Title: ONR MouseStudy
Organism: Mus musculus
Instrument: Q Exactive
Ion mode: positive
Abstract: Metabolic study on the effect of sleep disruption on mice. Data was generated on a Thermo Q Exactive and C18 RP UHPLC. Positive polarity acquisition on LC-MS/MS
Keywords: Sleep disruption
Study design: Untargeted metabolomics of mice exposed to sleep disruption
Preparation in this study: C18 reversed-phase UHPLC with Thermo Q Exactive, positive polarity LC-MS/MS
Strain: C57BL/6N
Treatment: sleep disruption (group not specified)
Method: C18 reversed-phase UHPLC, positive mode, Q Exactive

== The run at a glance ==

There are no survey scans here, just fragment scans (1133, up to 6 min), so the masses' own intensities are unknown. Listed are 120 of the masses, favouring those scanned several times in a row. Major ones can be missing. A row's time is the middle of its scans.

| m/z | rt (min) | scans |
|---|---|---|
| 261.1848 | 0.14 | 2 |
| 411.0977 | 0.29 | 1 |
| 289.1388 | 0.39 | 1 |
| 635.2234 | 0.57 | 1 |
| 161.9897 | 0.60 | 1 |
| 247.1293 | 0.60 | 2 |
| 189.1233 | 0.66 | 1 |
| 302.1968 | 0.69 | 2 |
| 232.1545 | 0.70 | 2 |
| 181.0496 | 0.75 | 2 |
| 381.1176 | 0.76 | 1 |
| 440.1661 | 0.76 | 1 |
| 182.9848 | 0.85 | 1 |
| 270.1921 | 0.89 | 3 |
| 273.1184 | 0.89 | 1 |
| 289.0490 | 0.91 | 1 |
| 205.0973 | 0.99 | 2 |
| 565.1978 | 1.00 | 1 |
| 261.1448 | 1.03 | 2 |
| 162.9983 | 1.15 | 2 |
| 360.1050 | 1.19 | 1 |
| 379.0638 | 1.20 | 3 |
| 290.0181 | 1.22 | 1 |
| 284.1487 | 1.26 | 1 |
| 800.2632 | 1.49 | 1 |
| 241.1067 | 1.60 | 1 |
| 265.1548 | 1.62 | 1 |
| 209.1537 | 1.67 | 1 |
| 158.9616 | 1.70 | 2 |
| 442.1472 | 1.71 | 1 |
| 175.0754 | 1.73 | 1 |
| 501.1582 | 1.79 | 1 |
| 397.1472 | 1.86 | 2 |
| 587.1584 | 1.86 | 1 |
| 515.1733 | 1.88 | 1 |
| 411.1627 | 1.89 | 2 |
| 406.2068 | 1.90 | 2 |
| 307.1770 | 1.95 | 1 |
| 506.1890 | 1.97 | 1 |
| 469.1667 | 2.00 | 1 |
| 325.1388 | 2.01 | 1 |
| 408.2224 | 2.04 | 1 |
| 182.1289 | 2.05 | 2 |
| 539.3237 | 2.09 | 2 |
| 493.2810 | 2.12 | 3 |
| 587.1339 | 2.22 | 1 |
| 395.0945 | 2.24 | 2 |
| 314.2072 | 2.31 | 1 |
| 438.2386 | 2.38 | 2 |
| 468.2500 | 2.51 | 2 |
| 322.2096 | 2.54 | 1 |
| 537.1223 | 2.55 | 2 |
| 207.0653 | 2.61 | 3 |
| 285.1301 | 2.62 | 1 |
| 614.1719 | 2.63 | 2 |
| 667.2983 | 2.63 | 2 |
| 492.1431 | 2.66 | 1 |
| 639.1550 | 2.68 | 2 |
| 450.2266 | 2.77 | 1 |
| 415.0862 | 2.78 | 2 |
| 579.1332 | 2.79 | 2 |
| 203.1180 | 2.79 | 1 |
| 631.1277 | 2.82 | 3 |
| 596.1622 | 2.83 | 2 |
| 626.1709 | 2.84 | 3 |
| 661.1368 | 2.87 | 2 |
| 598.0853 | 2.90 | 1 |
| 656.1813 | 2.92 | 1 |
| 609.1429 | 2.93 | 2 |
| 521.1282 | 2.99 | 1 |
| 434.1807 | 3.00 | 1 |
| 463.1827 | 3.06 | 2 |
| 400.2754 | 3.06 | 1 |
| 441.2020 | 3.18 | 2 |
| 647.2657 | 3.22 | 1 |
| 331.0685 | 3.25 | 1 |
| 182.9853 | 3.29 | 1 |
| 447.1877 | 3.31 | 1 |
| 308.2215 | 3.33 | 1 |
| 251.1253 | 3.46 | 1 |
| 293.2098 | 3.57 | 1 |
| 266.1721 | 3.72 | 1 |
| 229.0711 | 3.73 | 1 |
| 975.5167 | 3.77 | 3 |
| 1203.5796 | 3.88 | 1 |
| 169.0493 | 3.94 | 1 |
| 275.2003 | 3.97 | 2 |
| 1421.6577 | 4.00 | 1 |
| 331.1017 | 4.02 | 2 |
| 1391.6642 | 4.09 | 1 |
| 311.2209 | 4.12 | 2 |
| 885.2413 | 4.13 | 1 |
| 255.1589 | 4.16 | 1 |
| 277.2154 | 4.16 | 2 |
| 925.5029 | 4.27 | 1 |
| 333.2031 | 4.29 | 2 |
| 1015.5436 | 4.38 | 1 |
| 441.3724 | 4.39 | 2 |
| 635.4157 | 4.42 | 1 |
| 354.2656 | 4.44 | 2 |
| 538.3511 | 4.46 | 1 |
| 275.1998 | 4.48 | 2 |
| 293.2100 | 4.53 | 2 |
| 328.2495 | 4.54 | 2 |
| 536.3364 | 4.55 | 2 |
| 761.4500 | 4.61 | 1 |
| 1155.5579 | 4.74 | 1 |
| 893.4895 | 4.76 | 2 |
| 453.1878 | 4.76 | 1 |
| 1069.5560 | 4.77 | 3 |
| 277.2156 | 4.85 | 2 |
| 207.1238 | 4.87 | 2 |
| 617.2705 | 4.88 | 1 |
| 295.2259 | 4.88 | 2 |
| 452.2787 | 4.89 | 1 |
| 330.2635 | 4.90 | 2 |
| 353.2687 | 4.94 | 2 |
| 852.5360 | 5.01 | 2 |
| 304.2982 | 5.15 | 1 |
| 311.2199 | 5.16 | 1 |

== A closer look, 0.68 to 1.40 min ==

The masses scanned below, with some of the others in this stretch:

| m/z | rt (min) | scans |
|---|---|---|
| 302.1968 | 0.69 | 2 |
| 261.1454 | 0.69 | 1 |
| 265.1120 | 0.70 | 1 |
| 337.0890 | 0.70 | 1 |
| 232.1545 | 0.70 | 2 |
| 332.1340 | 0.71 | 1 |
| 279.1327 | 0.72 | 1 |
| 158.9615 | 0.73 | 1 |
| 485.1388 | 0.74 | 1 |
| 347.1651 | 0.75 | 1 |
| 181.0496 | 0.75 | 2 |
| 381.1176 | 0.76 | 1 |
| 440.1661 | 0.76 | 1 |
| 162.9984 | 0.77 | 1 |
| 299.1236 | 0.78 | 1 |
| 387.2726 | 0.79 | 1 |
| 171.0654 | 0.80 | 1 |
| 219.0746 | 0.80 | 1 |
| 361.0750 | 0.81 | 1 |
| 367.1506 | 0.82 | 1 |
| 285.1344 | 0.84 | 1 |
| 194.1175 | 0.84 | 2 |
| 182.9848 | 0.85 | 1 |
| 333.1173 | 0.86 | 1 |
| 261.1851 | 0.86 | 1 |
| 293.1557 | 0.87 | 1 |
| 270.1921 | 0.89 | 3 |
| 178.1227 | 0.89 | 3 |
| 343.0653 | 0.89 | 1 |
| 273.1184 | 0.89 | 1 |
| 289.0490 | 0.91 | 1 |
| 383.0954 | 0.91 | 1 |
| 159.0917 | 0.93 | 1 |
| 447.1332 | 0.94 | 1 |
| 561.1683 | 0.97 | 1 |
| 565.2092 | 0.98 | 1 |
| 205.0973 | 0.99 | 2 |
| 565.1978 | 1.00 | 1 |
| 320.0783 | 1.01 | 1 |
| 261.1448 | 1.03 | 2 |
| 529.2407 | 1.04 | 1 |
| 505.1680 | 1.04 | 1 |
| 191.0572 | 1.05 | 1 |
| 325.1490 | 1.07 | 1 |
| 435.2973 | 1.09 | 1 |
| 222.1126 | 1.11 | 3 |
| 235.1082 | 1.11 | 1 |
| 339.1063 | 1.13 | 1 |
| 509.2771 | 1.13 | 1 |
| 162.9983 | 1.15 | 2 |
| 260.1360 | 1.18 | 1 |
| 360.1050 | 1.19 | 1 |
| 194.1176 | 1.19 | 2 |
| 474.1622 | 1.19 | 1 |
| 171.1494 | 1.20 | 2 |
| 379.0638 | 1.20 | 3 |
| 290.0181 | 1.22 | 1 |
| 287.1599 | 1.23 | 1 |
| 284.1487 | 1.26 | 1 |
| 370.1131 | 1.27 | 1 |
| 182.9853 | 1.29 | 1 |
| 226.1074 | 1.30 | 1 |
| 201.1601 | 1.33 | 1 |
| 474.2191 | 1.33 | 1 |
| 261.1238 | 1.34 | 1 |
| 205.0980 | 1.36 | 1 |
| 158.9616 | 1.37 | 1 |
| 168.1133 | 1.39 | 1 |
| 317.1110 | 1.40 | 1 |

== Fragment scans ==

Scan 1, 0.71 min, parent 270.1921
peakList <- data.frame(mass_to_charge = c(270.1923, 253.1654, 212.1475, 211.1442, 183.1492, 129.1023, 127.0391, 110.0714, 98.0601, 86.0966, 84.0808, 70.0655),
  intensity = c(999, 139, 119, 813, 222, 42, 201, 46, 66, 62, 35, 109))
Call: [M+H]+ of C12H23N5O2; a weak lead is cyclo(L-Leu-Arg), CC(C)CC1NC(=O)C(CCCNC(=N)N)NC1=O or something close to it. Estimated probability 0.51.
Fragment ions: 70.0655 C4H8N+; 84.0808 C5H10N+; 86.0966 C5H12N+; 98.0601 C5H8NO+; 110.0714 C5H8N3+; 129.1023 C6H13N2O+; 183.1492 C10H19N2O+ loss of C2H5N3O; 211.1442 C11H19N2O2+ loss of CH5N3; 253.1654 C12H21N4O2+ loss of NH3; 270.1923 C12H24N5O2+ (precursor)
Chance of each structure for C12H23N5O2 [M+H]+: cyclo(L-Leu-Arg), CC(C)CC1NC(=O)C(CCCNC(=N)N)NC1=O (36%); CCC(C)C1NC(=O)C(CCCNC(=N)N)NC1=O (in silico) (8%); other (56%)

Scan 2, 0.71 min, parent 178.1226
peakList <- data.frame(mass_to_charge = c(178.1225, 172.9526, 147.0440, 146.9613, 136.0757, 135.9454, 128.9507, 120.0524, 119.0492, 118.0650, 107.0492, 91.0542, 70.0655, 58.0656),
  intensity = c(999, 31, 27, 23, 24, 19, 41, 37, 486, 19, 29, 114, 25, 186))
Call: [M]+ of C11H16NO; a weak lead is trimethyl(phenacyl)azanium, C[N+](C)(C)CC(=O)c1ccccc1 or something close to it. Estimated probability 0.51.
Fragment ions: 58.0656 C3H8N+; 70.0655 C4H8N+; 91.0542 C7H7+ loss of C4H9NO; 107.0492 C7H7O+ loss of C4H9N; 119.0492 C8H7O+ loss of C3H9N; 136.0757 C8H10NO+ loss of C3H6; 178.1225 C11H16NO+ (precursor)
Chance of each structure for C11H16NO [M]+: trimethyl(phenacyl)azanium, C[N+](C)(C)CC(=O)c1ccccc1 (43%); other (57%)

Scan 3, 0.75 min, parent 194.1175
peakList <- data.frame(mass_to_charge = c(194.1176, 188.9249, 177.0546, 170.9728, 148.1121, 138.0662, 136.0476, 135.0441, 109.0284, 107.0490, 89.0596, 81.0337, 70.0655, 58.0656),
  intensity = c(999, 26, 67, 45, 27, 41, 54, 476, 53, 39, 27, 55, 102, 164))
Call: C11H16NO2+; most likely C11H15NO2 as [M+H]+. No structure assigned. Estimated probability 0.82.
Fragment ions: 58.0656 C3H8N+; 70.0655 C4H8N+; 81.0337 C5H5O+; 107.0490 C7H7O+ loss of C4H9NO; 109.0284 C6H5O2+ loss of C5H11N; 135.0441 C8H7O2+ loss of C3H9N; 148.1121 C10H14N+ loss of CH2O2; 194.1176 C11H16NO2+ (precursor)

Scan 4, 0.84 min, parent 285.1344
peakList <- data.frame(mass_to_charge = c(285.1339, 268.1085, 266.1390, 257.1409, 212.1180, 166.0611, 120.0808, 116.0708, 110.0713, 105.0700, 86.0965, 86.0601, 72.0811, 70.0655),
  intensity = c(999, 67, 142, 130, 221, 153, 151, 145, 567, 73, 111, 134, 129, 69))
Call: [M+H]+ of C15H16N4O2; a weak lead is CYCLO(-HIS-PHE), O=C1NC(Cc2cnc[nH]2)C(=O)NC1Cc1ccccc1 or something close to it. Estimated probability 0.54.
Fragment ions: 70.0655 C4H8N+; 72.0811 C4H10N+; 86.0601 C4H8NO+; 86.0965 C5H12N+; 105.0700 C8H9+; 110.0713 C5H8N3+; 116.0708 C5H10NO2+; 120.0808 C8H10N+; 166.0611 C7H8N3O2+; 212.1180 C13H14N3+ loss of C2H3NO2; 257.1409 C14H17N4O+ loss of CO; 268.1085 C15H14N3O2+ loss of NH3; 285.1339 C15H17N4O2+ (precursor)

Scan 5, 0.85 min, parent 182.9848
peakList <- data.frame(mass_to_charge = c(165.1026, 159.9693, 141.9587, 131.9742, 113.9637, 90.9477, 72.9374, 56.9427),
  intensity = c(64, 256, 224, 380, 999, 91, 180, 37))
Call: Reads as inorganic or metal-containing ion. Estimated probability 0.80.

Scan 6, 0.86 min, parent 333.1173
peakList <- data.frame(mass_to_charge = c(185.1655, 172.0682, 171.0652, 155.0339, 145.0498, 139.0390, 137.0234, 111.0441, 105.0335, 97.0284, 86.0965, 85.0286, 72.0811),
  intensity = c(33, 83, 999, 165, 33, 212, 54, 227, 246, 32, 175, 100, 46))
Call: Losses from the precursor: C6H10O5 to 171.0652. By mass alone: 86.0965 C5H12N+, 85.0286 C4H5O2+.

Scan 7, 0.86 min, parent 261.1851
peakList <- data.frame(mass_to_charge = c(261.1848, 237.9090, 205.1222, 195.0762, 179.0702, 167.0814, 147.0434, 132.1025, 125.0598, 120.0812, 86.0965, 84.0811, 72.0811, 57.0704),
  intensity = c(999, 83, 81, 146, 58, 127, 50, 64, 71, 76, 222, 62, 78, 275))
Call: Losses from the precursor: C4H8 to 205.1222. By mass alone: 86.0965 C5H12N+, 84.0811 C5H10N+, 72.0811 C4H10N+, 57.0704 C4H9+.

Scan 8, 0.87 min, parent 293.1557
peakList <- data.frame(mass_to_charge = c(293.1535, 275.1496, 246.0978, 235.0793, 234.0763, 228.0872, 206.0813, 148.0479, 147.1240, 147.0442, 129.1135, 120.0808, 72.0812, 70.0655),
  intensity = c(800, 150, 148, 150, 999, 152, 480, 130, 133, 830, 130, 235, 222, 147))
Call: By mass alone: 147.1240 C5H15N4O+, 72.0812 C4H10N+, 70.0655 C4H8N+.

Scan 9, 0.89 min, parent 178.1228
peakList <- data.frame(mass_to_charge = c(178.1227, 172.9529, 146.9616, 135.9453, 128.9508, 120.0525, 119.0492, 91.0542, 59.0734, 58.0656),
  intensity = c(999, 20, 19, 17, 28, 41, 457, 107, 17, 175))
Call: Composition C11H16NO+; not identified further. A better scan would help confirm this. Estimated probability 0.98.
Fragment ions: 58.0656 C3H8N+; 91.0542 C7H7+ loss of C4H9NO; 119.0492 C8H7O+ loss of C3H9N; 178.1227 C11H16NO+ (precursor)
Chance of each structure for C11H16NO [M]+: (2-formylphenyl)methyl-trimethylazanium, C[N+](C)(C)Cc1ccccc1C=O (34%); (3-formylphenyl)methyl-trimethylazanium, C[N+](C)(C)Cc1cccc(C=O)c1 (17%); trimethyl(phenacyl)azanium, C[N+](C)(C)CC(=O)c1ccccc1 (7%); (4-formylphenyl)methyl-trimethylazanium, C[N+](C)(C)Cc1ccc(C=O)cc1 (5%); other (37%)

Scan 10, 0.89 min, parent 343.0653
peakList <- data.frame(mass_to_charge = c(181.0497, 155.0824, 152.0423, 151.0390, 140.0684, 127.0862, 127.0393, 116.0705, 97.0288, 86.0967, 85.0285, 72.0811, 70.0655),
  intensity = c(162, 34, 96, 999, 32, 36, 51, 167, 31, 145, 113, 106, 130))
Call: Tentative formulas, best first: C11H17N2NaO7P+, score 0.11. By mass alone: 127.0393 C6H7O3+, 116.0705 C5H10NO2+, 86.0967 C5H12N+, 85.0285 C4H5O2+, 72.0811 C4H10N+, 70.0655 C4H8N+.

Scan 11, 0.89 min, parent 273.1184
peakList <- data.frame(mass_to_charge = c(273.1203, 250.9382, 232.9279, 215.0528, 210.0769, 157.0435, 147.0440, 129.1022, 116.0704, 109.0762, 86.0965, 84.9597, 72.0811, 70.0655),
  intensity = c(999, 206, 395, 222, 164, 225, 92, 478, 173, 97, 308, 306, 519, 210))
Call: By mass alone: 116.0704 C5H10NO2+, 109.0762 C6H9N2+, 86.0965 C5H12N+, 72.0811 C4H10N+, 70.0655 C4H8N+.

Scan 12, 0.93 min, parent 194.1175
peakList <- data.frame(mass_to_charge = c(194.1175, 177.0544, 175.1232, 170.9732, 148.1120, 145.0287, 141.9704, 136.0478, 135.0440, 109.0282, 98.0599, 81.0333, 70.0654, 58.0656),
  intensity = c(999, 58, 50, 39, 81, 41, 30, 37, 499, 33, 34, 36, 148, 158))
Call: C11H16NO2+; most likely C11H15NO2 as [M+H]+. No structure assigned. Estimated probability 0.82.
Fragment ions: 58.0656 C3H8N+; 70.0654 C4H8N+; 81.0333 C5H5O+; 98.0599 C5H8NO+ loss of C6H8O; 109.0282 C6H5O2+ loss of C5H11N; 135.0440 C8H7O2+ loss of C3H9N; 148.1120 C10H14N+ loss of CH2O2; 194.1175 C11H16NO2+ (precursor)

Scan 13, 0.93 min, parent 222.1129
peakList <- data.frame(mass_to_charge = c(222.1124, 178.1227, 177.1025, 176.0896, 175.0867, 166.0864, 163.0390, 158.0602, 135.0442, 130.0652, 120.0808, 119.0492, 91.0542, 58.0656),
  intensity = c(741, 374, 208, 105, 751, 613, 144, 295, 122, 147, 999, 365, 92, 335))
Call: Composition C12H16NO3+; not identified further. A better scan would help confirm this. Estimated probability 0.95.
Fragment ions: 58.0656 C3H8N+; 91.0542 C7H7+; 119.0492 C8H7O+; 120.0808 C8H10N+; 130.0652 C9H8N+ loss of C3H8O3; 135.0442 C8H7O2+ loss of C4H9NO; 158.0602 C10H8NO+; 163.0390 C9H7O3+ loss of C3H9N; 166.0864 C9H12NO2+ loss of C3H4O; 178.1227 C11H16NO+ loss of CO2; 222.1124 C12H16NO3+ (precursor)

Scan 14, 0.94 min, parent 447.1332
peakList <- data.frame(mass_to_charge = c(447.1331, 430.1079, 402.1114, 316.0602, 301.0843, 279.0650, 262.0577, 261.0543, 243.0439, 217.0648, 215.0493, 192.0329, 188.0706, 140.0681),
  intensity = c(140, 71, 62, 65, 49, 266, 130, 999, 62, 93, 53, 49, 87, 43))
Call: Tentative formulas, best first: C20H23N4O6S+, score 0.80. If right, neutral C20H22N4O6S, [M+H]+. Assuming C20H23N4O6S+: assigned product ions: 430.1079 C20H20N3O6S+, 402.1114 C19H20N3O5S+, 301.0843 C12H17N2O5S+, 192.0329 C6H10NO4S+, 188.0706 C11H10NO2+.

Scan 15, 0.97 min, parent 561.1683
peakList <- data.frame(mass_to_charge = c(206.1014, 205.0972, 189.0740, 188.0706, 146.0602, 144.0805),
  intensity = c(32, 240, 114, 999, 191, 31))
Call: Tentative formulas, best first: C30H29N2O7S+, score 0.09.

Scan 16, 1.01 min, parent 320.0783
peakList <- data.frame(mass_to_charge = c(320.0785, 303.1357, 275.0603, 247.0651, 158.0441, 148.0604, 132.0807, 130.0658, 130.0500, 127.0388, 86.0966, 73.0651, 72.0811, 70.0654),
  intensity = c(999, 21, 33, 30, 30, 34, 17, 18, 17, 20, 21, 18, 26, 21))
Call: Tentatively 5'-methylthioadenosine, CSCC1OC(n2cnc3c(N)ncnc32)C(O)C1O (C11H15N5O3S, [M+Na]+). Another ion of the same compound would help confirm this. Estimated probability 0.70.
Fragment ions: 70.0654 C4H8N+; 72.0811 C4H10N+; 73.0651 C4H9O+; 86.0966 C5H12N+; 127.0388 C6H7O3+; 130.0500 C5H8NO3+; 130.0658 C9H8N+; 132.0807 C9H10N+; 158.0441 C5H5N5Na+; 247.0651 C11H11N4OS+; 320.0785 C11H15N5NaO3S+ (precursor)

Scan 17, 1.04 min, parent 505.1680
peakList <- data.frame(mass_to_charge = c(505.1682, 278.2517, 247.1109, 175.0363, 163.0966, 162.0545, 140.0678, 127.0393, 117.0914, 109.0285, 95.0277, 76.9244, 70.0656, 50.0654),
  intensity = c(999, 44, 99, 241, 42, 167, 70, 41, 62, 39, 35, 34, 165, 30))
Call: By mass alone: 127.0393 C6H7O3+, 117.0914 C6H13O2+, 70.0656 C4H8N+.

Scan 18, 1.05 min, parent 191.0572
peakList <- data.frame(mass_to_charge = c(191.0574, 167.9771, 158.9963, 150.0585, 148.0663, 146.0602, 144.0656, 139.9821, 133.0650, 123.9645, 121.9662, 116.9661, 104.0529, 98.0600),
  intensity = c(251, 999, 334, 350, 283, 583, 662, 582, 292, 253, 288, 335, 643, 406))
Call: Unassigned.

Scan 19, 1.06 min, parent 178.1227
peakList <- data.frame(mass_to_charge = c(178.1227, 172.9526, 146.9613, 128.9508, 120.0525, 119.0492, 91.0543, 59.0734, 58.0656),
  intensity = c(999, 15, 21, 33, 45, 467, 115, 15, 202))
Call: Composition C11H16NO+; not identified further. A better scan would help confirm this. Estimated probability 0.98.
Fragment ions: 58.0656 C3H8N+; 91.0543 C7H7+ loss of C4H9NO; 119.0492 C8H7O+ loss of C3H9N; 178.1227 C11H16NO+ (precursor)
Chance of each structure for C11H16NO [M]+: (2-formylphenyl)methyl-trimethylazanium, C[N+](C)(C)Cc1ccccc1C=O (34%); (3-formylphenyl)methyl-trimethylazanium, C[N+](C)(C)Cc1cccc(C=O)c1 (17%); trimethyl(phenacyl)azanium, C[N+](C)(C)CC(=O)c1ccccc1 (7%); (4-formylphenyl)methyl-trimethylazanium, C[N+](C)(C)Cc1ccc(C=O)cc1 (5%); other (37%)

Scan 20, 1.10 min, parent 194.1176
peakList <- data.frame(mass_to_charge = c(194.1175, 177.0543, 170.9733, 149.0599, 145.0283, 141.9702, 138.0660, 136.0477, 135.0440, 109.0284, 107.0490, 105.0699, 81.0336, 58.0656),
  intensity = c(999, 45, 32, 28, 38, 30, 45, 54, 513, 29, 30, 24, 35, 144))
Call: Tentatively (4-carboxyphenyl)methyl-trimethylazanium, C[N+](C)(C)Cc1ccc(C(=O)O)cc1 (C11H16NO2, [M]+). Estimated probability 0.53.
Fragment ions: 58.0656 C3H8N+; 81.0336 C5H5O+; 105.0699 C8H9+ loss of C3H7NO2; 107.0490 C7H7O+ loss of C4H9NO; 109.0284 C6H5O2+ loss of C5H11N; 135.0440 C8H7O2+ loss of C3H9N; 149.0599 C9H9O2+ loss of C2H7N; 194.1175 C11H16NO2+ (precursor)
Chance of each structure for C11H16NO2 [M]+: (4-carboxyphenyl)methyl-trimethylazanium, C[N+](C)(C)Cc1ccc(C(=O)O)cc1 (53%); (3-carboxyphenyl)methyl-trimethylazanium, C[N+](C)(C)Cc1cccc(C(=O)O)c1 (6%); other (41%)

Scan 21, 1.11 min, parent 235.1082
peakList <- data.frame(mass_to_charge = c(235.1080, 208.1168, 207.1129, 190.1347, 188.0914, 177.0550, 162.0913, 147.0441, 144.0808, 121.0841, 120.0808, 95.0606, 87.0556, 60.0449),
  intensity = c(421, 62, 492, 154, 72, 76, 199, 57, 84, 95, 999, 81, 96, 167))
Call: [M+H]+ of C12H14N2O3; a weak lead is CYCLO(-PHE-SER), O=C1NC(Cc2ccccc2)C(=O)NC1CO or something close to it. Estimated probability 0.59. Class: Carboxylic acids and derivatives.
Fragment ions: 60.0449 C2H6NO+; 87.0556 C3H7N2O+; 95.0606 C5H7N2+; 120.0808 C8H10N+; 144.0808 C10H10N+ loss of C2H5NO3; 147.0441 C9H7O2+ loss of C3H8N2O; 162.0913 C10H12NO+ loss of C2H3NO2; 177.0550 C10H9O3+ loss of C2H6N2; 207.1129 C11H15N2O2+ loss of CO; 235.1080 C12H15N2O3+ (precursor)

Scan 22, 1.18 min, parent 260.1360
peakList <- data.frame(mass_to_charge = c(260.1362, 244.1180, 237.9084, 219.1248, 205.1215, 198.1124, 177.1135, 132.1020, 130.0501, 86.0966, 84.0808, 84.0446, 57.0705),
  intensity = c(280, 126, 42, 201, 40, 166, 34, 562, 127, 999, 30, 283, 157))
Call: C12H19N3NaO2+; most likely C12H19N3O2 as [M+Na]+. No structure assigned. Another ion of the same compound would help confirm this. Estimated probability 0.71.
Fragment ions: 57.0705 C4H9+; 84.0446 C4H6NO+; 86.0966 C5H12N+; 130.0501 C6H7N2Na+•; 132.1020 C6H14NO2+; 198.1124 C11H15N2Na+•; 244.1180 C12H17N2NaO2+•; 260.1362 C12H19N3NaO2+ (precursor)

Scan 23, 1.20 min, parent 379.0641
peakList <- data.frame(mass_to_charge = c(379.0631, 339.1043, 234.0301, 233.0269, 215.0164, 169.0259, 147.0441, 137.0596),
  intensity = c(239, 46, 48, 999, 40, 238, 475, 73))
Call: Tentatively Coumaroyl + C6H9O8, O=C(C=Cc1ccc(O)cc1)OC(C(=O)O)C(O)C(O)C(O)C(=O)O (C15H16O10, [M+Na]+). Estimated probability 0.66.
Fragment ions: 137.0596 C8H9O2+; 147.0441 C9H7O2+; 169.0259 C9H6NaO2+; 215.0164 C6H8NaO7+; 233.0269 C6H10NaO8+; 379.0631 C15H16NaO10+ (precursor)
Chance of each structure for C15H16O10 [M+Na]+: Coumaroyl + C6H9O8, O=C(C=Cc1ccc(O)cc1)OC(C(=O)O)C(O)C(O)C(O)C(=O)O (66%); other (34%)

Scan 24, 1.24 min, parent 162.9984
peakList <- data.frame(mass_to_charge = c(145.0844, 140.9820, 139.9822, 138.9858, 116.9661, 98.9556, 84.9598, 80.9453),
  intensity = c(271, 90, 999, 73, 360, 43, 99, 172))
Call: Reads as inorganic or metal-containing ion. Estimated probability 0.80.

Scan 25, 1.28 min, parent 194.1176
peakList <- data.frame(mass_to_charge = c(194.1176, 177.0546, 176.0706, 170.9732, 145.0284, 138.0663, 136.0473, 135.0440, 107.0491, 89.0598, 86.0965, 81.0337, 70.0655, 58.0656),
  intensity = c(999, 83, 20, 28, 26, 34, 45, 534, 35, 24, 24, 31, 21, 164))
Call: Tentatively (4-carboxyphenyl)methyl-trimethylazanium, C[N+](C)(C)Cc1ccc(C(=O)O)cc1 (C11H16NO2, [M]+). Estimated probability 0.54.
Fragment ions: 58.0656 C3H8N+; 81.0337 C5H5O+; 86.0965 C5H12N+; 107.0491 C7H7O+ loss of C4H9NO; 135.0440 C8H7O2+ loss of C3H9N; 194.1176 C11H16NO2+ (precursor)
Chance of each structure for C11H16NO2 [M]+: (4-carboxyphenyl)methyl-trimethylazanium, C[N+](C)(C)Cc1ccc(C(=O)O)cc1 (54%); (3-carboxyphenyl)methyl-trimethylazanium, C[N+](C)(C)Cc1cccc(C(=O)O)c1 (6%); other (40%)

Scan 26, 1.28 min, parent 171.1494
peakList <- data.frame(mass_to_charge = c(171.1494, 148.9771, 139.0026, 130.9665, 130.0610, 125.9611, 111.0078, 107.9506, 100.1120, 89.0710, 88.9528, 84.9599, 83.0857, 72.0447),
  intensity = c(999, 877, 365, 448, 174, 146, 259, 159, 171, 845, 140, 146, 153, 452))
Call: C9H19N2O+; most likely C9H18N2O as [M+H]+. No structure assigned. Much of the strong signal is not assigned to this ion.

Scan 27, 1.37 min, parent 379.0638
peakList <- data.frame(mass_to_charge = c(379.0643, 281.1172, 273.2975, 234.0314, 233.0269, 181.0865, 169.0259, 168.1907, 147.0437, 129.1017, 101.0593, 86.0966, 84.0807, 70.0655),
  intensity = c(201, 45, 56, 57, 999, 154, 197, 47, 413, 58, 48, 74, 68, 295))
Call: By mass alone: 86.0966 C5H12N+, 84.0807 C5H10N+, 70.0655 C4H8N+.

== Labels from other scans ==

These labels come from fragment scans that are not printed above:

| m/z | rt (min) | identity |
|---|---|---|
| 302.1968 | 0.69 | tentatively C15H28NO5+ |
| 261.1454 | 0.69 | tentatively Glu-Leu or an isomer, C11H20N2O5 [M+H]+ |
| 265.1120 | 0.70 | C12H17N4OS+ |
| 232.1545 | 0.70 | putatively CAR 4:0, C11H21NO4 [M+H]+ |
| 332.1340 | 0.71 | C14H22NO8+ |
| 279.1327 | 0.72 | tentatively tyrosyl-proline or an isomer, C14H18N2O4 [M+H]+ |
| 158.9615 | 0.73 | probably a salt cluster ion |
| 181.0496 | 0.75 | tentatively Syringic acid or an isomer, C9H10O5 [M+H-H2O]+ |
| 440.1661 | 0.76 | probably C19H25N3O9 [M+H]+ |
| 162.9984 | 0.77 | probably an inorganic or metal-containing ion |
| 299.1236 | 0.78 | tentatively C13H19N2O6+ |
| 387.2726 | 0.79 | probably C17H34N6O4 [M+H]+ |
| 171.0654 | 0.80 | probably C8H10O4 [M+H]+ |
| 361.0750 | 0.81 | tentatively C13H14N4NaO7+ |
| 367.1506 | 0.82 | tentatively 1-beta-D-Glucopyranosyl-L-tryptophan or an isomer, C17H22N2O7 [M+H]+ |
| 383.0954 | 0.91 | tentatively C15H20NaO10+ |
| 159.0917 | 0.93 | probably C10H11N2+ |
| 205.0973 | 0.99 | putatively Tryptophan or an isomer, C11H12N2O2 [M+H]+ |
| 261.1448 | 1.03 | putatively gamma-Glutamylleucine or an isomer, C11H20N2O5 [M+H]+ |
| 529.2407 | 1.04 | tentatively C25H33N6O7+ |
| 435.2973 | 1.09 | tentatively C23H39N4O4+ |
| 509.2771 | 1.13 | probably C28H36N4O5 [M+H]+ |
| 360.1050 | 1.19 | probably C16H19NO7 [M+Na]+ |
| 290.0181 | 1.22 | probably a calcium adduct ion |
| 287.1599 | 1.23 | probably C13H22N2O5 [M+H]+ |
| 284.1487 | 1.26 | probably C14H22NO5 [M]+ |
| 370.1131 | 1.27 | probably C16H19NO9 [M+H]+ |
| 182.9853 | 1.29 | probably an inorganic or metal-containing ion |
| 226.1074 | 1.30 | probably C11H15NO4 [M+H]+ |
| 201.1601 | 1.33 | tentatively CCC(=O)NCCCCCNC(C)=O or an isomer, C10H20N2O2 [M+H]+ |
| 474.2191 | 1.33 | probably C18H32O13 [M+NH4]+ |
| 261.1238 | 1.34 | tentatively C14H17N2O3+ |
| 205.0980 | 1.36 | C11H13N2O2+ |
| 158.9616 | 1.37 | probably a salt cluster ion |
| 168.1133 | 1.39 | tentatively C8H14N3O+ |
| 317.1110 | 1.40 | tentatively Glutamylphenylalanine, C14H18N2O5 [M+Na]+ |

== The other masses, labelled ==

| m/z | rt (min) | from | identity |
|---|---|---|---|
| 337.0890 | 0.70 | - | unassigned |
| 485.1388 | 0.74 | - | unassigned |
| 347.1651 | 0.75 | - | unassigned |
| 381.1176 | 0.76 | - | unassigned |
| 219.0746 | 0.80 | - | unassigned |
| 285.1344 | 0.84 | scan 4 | tentatively CYCLO(-HIS-PHE) or an isomer, C15H16N4O2 [M+H]+ |
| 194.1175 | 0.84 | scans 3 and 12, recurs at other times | probably C11H15NO2 [M+H]+ (perhaps background, or a peak's tail) |
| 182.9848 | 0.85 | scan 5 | probably an inorganic or metal-containing ion |
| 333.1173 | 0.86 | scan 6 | unassigned |
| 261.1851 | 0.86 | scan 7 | unassigned |
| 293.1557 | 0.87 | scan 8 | unassigned |
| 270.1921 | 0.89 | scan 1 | tentatively cyclo(L-Leu-Arg) or an isomer, C12H23N5O2 [M+H]+ |
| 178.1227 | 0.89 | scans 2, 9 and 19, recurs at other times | tentatively trimethyl(phenacyl)azanium or an isomer, C11H16NO [M]+ (perhaps background, or a peak's tail) |
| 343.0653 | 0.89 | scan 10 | unassigned |
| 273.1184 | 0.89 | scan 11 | unassigned |
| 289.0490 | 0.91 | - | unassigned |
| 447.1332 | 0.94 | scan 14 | unassigned |
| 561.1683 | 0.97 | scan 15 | unassigned |
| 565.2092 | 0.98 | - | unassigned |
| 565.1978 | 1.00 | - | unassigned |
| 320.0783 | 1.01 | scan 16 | tentatively 5'-methylthioadenosine, C11H15N5O3S [M+Na]+ |
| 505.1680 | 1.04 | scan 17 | unassigned |
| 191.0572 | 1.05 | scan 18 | unassigned |
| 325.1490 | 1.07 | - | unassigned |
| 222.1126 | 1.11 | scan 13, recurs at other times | probably C12H16NO3+ (perhaps background, or a peak's tail) |
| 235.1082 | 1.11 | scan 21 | tentatively CYCLO(-PHE-SER) or an isomer, C12H14N2O3 [M+H]+ |
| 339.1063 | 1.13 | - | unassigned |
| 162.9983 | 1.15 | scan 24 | probably an inorganic or metal-containing ion |
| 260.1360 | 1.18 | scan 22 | probably C12H19N3O2 [M+Na]+ |
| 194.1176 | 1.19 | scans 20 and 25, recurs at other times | tentatively (4-carboxyphenyl)methyl-trimethylazanium, C11H16NO2 [M]+, usually a lab contaminant (perhaps background, or a peak's tail) |
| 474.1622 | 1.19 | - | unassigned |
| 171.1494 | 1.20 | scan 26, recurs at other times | probably C9H18N2O [M+H]+ (the spectrum may be mixed) (perhaps background, or a peak's tail) |
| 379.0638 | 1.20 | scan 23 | tentatively Coumaroyl + C6H9O8, C15H16O10 [M+Na]+ |